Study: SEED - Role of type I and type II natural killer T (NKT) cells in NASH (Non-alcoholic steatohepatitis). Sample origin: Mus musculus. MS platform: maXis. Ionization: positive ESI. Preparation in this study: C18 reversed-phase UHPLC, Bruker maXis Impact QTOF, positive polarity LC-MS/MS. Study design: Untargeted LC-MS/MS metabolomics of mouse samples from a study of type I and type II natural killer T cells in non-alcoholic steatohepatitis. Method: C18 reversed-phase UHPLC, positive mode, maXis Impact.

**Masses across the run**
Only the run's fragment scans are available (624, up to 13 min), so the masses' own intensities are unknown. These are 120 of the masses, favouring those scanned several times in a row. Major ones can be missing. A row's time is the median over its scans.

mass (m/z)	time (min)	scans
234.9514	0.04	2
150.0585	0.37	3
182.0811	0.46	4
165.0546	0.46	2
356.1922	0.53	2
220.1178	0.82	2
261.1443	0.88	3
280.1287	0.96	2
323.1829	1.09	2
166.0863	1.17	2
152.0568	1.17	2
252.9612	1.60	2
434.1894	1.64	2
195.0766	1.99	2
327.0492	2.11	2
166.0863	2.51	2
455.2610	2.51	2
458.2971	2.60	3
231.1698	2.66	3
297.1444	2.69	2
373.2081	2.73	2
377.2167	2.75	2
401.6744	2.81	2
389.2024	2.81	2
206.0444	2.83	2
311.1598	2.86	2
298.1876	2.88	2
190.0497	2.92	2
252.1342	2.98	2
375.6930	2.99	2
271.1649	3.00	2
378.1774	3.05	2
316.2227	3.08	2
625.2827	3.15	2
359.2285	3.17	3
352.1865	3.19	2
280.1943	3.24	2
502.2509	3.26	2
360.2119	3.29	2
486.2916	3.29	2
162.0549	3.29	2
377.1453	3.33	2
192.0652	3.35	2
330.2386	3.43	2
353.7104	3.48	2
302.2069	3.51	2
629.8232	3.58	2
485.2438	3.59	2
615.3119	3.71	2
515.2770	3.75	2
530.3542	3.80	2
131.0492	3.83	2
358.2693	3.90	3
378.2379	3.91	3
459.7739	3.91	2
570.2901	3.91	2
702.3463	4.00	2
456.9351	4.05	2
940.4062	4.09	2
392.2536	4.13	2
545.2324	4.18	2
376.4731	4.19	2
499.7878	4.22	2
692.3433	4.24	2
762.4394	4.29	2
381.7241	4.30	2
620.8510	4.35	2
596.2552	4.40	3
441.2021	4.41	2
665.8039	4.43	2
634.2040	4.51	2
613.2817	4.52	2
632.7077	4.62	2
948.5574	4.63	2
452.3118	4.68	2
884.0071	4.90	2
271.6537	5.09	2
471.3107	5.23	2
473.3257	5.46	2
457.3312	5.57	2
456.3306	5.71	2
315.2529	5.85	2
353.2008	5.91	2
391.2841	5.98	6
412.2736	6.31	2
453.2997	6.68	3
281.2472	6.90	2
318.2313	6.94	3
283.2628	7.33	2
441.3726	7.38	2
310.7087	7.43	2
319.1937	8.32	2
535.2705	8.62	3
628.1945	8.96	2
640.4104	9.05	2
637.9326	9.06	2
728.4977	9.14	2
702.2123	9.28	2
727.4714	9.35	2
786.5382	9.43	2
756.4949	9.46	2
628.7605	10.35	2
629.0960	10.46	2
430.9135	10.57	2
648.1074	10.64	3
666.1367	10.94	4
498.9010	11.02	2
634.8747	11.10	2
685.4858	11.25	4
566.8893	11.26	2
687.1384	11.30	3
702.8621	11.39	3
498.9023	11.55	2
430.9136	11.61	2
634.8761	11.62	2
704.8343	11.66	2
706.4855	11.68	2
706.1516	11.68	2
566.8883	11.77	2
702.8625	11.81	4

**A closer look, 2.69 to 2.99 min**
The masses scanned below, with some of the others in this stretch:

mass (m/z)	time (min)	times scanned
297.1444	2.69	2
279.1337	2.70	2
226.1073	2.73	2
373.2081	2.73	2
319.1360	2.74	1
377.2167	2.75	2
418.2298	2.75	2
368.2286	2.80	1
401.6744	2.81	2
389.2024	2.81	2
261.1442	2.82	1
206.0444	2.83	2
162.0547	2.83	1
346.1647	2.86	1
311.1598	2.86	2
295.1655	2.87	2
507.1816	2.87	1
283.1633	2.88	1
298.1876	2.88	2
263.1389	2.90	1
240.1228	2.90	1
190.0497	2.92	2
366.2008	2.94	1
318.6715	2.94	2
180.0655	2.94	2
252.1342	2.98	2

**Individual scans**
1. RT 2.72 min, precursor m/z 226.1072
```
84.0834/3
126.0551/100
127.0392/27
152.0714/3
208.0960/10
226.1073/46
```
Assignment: Ion C11H16NO4+, likely [M+H]+ of C11H15NO4; structure open.
Annotated peaks:
  m/z 226.1073 precursor
  m/z 127.0392 C6H7O3+
  m/z 126.0551 C6H8NO2+
Possible structures for C11H15NO4 [M+H]+ (probability):
  5-(3-hydroxy-2-methyl-4-oxo-1-pyridinyl)pentanoic acid, Cc1c(O)c(=O)ccn1CCCCC(=O)O: 0.22
  not listed: 0.78

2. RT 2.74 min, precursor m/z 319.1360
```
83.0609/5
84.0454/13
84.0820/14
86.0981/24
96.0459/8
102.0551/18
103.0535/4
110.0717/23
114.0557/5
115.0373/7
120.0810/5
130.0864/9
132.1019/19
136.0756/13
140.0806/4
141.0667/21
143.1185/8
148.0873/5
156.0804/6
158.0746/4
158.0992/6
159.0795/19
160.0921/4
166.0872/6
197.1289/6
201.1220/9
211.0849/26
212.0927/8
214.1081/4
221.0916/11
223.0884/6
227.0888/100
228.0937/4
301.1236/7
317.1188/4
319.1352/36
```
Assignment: Low-mass fragments fit 136.0756 C8H10NO+, 132.1019 C6H14NO2+, 130.0864 C6H12NO2+, 110.0717 C5H8N3+, 102.0551 C4H8NO2+. Commonly read as 110.0717 (histidine immonium), though other structures fit. Formula: undetermined. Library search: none.

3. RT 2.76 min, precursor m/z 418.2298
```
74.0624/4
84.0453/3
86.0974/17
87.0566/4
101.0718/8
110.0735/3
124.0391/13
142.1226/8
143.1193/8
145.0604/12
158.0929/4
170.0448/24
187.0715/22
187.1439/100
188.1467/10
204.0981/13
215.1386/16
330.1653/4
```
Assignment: Ion C17H32N5O7+, likely [M+H]+ of C17H31N5O7; structure open. Class: Polypeptides.
Annotated peaks:
  m/z 215.1386 C10H19N2O3+
  m/z 204.0981 C7H14N3O4+
  m/z 187.1439 C9H19N2O2+
  m/z 187.0715 C7H11N2O4+
  m/z 170.0448 C7H8NO4+
  m/z 145.0604 C5H9N2O3+
  m/z 142.1226 C8H16NO+
  m/z 124.0391 C6H6NO2+
  m/z 101.0718 C4H9N2O+
  m/z 86.0974 C5H12N+
Possible structures for C17H31N5O7 [M+H]+ (probability):
  CC(C)CC(NC(=O)C(N)C(C)O)C(=O)NC(CC(N)=O)C(=O)NC(C)C(=O)O (in silico): 0.10
  CCC(C)C(NC(=O)C(N)C(C)O)C(=O)NC(CC(N)=O)C(=O)NC(C)C(=O)O (in silico): 0.04
  not listed: 0.86

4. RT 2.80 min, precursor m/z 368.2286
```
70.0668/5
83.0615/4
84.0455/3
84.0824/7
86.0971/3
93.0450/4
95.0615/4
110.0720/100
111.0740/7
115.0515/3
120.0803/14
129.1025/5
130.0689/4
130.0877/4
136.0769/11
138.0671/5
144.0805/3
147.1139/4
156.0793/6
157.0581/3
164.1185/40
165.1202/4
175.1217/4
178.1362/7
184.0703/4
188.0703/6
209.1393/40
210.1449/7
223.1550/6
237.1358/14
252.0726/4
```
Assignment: Ion C17H30N5O4+, likely [M+H]+ of C17H29N5O4; structure open.
Annotated peaks:
  m/z 237.1358 C11H17N4O2+
  m/z 223.1550 C11H19N4O+
  m/z 209.1393 C10H17N4O+
  m/z 188.0703 C11H10NO2+
  m/z 164.1185 C9H14N3+
  m/z 147.1139 C6H15N2O2+
  m/z 138.0671 C6H8N3O+
  m/z 136.0769 C8H10NO+
  m/z 129.1025 C6H13N2O+
  m/z 120.0803 C8H10N+
  m/z 110.0720 C5H8N3+
Possible structures for C17H29N5O4 [M+H]+ (probability):
  CCC(C)C(NC(=O)C(NC(=O)C(N)Cc1cnc[nH]1)C(C)C)C(=O)O: 0.17
  CC(C)CC(NC(=O)C(NC(=O)C(N)Cc1cnc[nH]1)C(C)C)C(=O)O: 0.06
  not listed: 0.77

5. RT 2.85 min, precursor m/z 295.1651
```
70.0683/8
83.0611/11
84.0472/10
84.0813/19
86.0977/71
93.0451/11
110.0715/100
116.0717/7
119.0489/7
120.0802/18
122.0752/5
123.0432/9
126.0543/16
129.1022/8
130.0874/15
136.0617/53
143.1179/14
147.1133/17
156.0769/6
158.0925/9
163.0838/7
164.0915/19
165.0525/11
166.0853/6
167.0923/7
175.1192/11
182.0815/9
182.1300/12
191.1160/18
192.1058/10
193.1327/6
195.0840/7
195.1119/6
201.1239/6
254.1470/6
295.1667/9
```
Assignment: The ion is C15H23N2O4+. This scan alone may not settle the call.

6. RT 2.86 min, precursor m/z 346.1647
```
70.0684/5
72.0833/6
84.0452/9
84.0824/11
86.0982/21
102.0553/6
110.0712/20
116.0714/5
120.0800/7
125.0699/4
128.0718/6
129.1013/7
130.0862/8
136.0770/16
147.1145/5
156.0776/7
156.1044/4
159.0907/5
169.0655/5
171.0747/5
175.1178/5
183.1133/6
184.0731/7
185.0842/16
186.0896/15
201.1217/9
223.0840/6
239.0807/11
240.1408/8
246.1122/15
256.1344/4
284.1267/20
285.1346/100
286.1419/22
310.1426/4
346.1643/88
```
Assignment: Low-mass fragments fit 130.0862 C6H12NO2+, 110.0712 C5H8N3+, 102.0553 C4H8NO2+. Commonly read as 110.0712 (histidine immonium), though other structures fit. Formula: undetermined. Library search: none.

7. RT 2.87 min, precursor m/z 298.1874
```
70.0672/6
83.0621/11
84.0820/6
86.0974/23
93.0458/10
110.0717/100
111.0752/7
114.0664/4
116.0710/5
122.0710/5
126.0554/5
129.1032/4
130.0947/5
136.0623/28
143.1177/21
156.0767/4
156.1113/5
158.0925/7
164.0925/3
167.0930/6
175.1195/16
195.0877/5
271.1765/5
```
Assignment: Low-mass fragments fit 167.0930 C7H11N4O+, 158.0925 C6H12N3O2+, 143.1177 C7H15N2O+, 136.0623 C5H6N5+, 110.0717 C5H8N3+. Commonly read as 136.0623 (protonated adenine), 110.0717 (histidine immonium), though other structures fit. Formula candidates: C13H24N5O3+ 0.17. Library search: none.

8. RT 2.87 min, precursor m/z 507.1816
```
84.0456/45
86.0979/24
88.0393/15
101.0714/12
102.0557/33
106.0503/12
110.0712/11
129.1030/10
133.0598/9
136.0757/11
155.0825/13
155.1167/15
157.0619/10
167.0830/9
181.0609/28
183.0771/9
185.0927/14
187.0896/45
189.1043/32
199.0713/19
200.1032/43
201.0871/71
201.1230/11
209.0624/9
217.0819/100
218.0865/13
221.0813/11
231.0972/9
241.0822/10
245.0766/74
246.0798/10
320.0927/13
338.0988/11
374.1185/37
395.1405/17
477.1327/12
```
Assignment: Low-mass fragments fit 136.0757 C8H10NO+, 110.0712 C5H8N3+, 106.0503 C3H8NO3+, 101.0714 C4H9N2O+, 88.0393 C3H6NO2+. Formula: undetermined. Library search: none.

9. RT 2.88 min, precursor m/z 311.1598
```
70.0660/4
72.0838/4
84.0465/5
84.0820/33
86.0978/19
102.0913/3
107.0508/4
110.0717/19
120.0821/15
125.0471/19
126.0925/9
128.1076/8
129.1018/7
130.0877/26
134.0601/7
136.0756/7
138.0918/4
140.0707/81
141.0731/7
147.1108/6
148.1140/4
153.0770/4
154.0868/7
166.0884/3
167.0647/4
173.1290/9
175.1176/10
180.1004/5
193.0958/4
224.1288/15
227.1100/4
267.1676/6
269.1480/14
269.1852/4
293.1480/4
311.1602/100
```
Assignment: Tentative composition C15H23N2O5+. This scan alone may not settle the call.
Annotated peaks:
  m/z 311.1602 precursor
  m/z 224.1288 C12H18NO3+
  m/z 173.1290 C8H17N2O2+
  m/z 154.0868 C8H12NO2+
  m/z 140.0707 C7H10NO2+
  m/z 138.0918 C8H12NO+
  m/z 136.0756 C8H10NO+
  m/z 134.0601 C8H8NO+
  m/z 129.1018 C6H13N2O+
  m/z 128.1076 C7H14NO+
  m/z 126.0925 C7H12NO+
  m/z 125.0471 C6H7NO2+•
  m/z 102.0913 C5H12NO+
  m/z 70.0660 C4H8N+

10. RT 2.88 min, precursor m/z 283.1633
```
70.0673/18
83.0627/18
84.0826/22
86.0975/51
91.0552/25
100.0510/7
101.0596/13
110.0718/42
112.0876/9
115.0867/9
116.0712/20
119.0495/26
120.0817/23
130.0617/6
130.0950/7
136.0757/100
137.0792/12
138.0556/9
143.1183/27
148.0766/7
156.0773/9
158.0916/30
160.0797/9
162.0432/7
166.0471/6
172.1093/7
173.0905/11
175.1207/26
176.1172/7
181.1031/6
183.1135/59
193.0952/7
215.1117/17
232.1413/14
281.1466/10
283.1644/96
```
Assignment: Low-mass fragments fit 143.1183 C7H15N2O+, 136.0757 C8H10NO+, 116.0712 C5H10NO2+, 115.0867 C5H11N2O+, 110.0718 C5H8N3+, 101.0596 C5H9O2+. Commonly read as 136.0757 (tyrosine immonium), 110.0718 (histidine immonium), though other structures fit. Formula: undetermined. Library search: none.

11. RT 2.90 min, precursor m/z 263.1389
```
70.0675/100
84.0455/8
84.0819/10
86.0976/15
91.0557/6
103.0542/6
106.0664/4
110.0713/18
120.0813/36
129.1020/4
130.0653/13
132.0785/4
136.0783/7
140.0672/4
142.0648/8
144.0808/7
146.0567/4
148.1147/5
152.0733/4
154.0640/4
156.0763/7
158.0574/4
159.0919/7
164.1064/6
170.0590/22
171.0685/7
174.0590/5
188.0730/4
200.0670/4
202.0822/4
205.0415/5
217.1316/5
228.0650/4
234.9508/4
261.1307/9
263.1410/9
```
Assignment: Ion C14H19N2O3+, likely [M+H]+ of C14H18N2O3; structure open.

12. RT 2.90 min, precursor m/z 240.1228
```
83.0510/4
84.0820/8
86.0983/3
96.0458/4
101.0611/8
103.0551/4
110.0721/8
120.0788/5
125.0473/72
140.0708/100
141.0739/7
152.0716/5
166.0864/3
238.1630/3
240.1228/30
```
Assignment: Ion C12H18NO4+, likely [M+H]+ of C12H17NO4; structure open.
Annotated peaks:
  m/z 240.1228 precursor
  m/z 152.0716 C8H10NO2+
  m/z 140.0708 C7H10NO2+
  m/z 125.0473 C6H7NO2+•

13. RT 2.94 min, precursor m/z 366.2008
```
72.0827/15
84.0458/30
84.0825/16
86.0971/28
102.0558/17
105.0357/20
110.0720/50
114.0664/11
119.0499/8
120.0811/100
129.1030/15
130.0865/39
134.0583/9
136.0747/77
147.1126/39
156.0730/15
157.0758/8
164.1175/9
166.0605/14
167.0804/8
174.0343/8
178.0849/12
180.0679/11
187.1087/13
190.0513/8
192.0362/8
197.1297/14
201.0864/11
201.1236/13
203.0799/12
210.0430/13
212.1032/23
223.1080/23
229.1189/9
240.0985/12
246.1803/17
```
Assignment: Ion C18H28N3O5+, likely [M+H]+ of C18H27N3O5; structure open. This scan alone may not settle the call.
Annotated peaks:
  m/z 240.0985 C10H14N3O4+
  m/z 229.1189 C10H17N2O4+
  m/z 223.1080 C11H15N2O3+
  m/z 212.1032 C9H14N3O3+
  m/z 201.1236 C9H17N2O3+
  m/z 201.0864 C8H13N2O4+
  m/z 197.1297 C10H17N2O2+
  m/z 187.1087 C8H15N2O3+
  m/z 180.0679 C12H8N2+•
  m/z 166.0605 C7H8N3O2+
  m/z 164.1175 C9H14N3+
  m/z 157.0758 C10H9N2+
  m/z 147.1126 C6H15N2O2+
  m/z 130.0865 C6H12NO2+
  m/z 129.1030 C6H13N2O+
  m/z 120.0811 C8H10N+
  m/z 119.0499 C8H7O+
  m/z 114.0664 C4H8N3O+
  m/z 110.0720 C5H8N3+
  m/z 102.0558 C4H8NO2+
  m/z 86.0971 C5H12N+
Possible structures for C18H27N3O5 [M+H]+ (probability):
  Leu-Phe-Ser, CC(C)CC(N)C(=O)NC(Cc1ccccc1)C(=O)NC(CO)C(=O)O: 0.12
  Leu-Ser-Phe, CC(C)CC(N)C(=O)NC(CO)C(=O)NC(Cc1ccccc1)C(=O)O: 0.03
  not listed: 0.85

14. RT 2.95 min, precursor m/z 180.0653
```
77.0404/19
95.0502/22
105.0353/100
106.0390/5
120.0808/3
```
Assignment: The ion is C9H10NO3+. This scan alone may not settle the call. Much of the strong signal is not assigned to this ion.

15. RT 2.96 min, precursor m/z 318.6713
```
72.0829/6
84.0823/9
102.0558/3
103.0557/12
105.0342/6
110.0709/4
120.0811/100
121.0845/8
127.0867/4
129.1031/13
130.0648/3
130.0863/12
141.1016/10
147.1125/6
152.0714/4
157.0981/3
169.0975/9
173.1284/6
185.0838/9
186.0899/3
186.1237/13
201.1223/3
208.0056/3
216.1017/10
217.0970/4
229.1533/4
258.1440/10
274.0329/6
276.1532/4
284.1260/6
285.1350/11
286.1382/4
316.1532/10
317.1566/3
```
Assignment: Formula: undetermined. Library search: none.

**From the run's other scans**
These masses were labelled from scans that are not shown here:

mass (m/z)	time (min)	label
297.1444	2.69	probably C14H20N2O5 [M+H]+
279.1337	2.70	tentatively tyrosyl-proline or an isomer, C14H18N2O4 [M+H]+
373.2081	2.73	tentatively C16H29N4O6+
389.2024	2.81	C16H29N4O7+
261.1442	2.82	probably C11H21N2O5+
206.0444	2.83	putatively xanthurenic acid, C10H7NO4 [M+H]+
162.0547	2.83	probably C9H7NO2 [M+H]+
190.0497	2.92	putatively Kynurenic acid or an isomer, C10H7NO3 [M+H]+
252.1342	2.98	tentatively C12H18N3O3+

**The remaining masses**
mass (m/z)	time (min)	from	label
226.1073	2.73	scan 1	probably C11H15NO4 [M+H]+
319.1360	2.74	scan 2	unassigned
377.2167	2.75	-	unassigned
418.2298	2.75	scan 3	probably C17H31N5O7 [M+H]+
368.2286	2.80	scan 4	probably C17H29N5O4 [M+H]+
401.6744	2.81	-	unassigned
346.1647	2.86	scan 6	unassigned
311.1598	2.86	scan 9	tentatively C15H23N2O5+
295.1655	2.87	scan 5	probably C15H23N2O4+
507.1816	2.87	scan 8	unassigned
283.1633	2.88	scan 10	unassigned
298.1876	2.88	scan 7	unassigned
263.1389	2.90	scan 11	probably C14H18N2O3 [M+H]+
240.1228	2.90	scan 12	probably C12H17NO4 [M+H]+
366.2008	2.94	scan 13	probably C18H27N3O5 [M+H]+
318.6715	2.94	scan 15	unassigned
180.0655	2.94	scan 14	probably C9H10NO3+ (the spectrum may be mixed)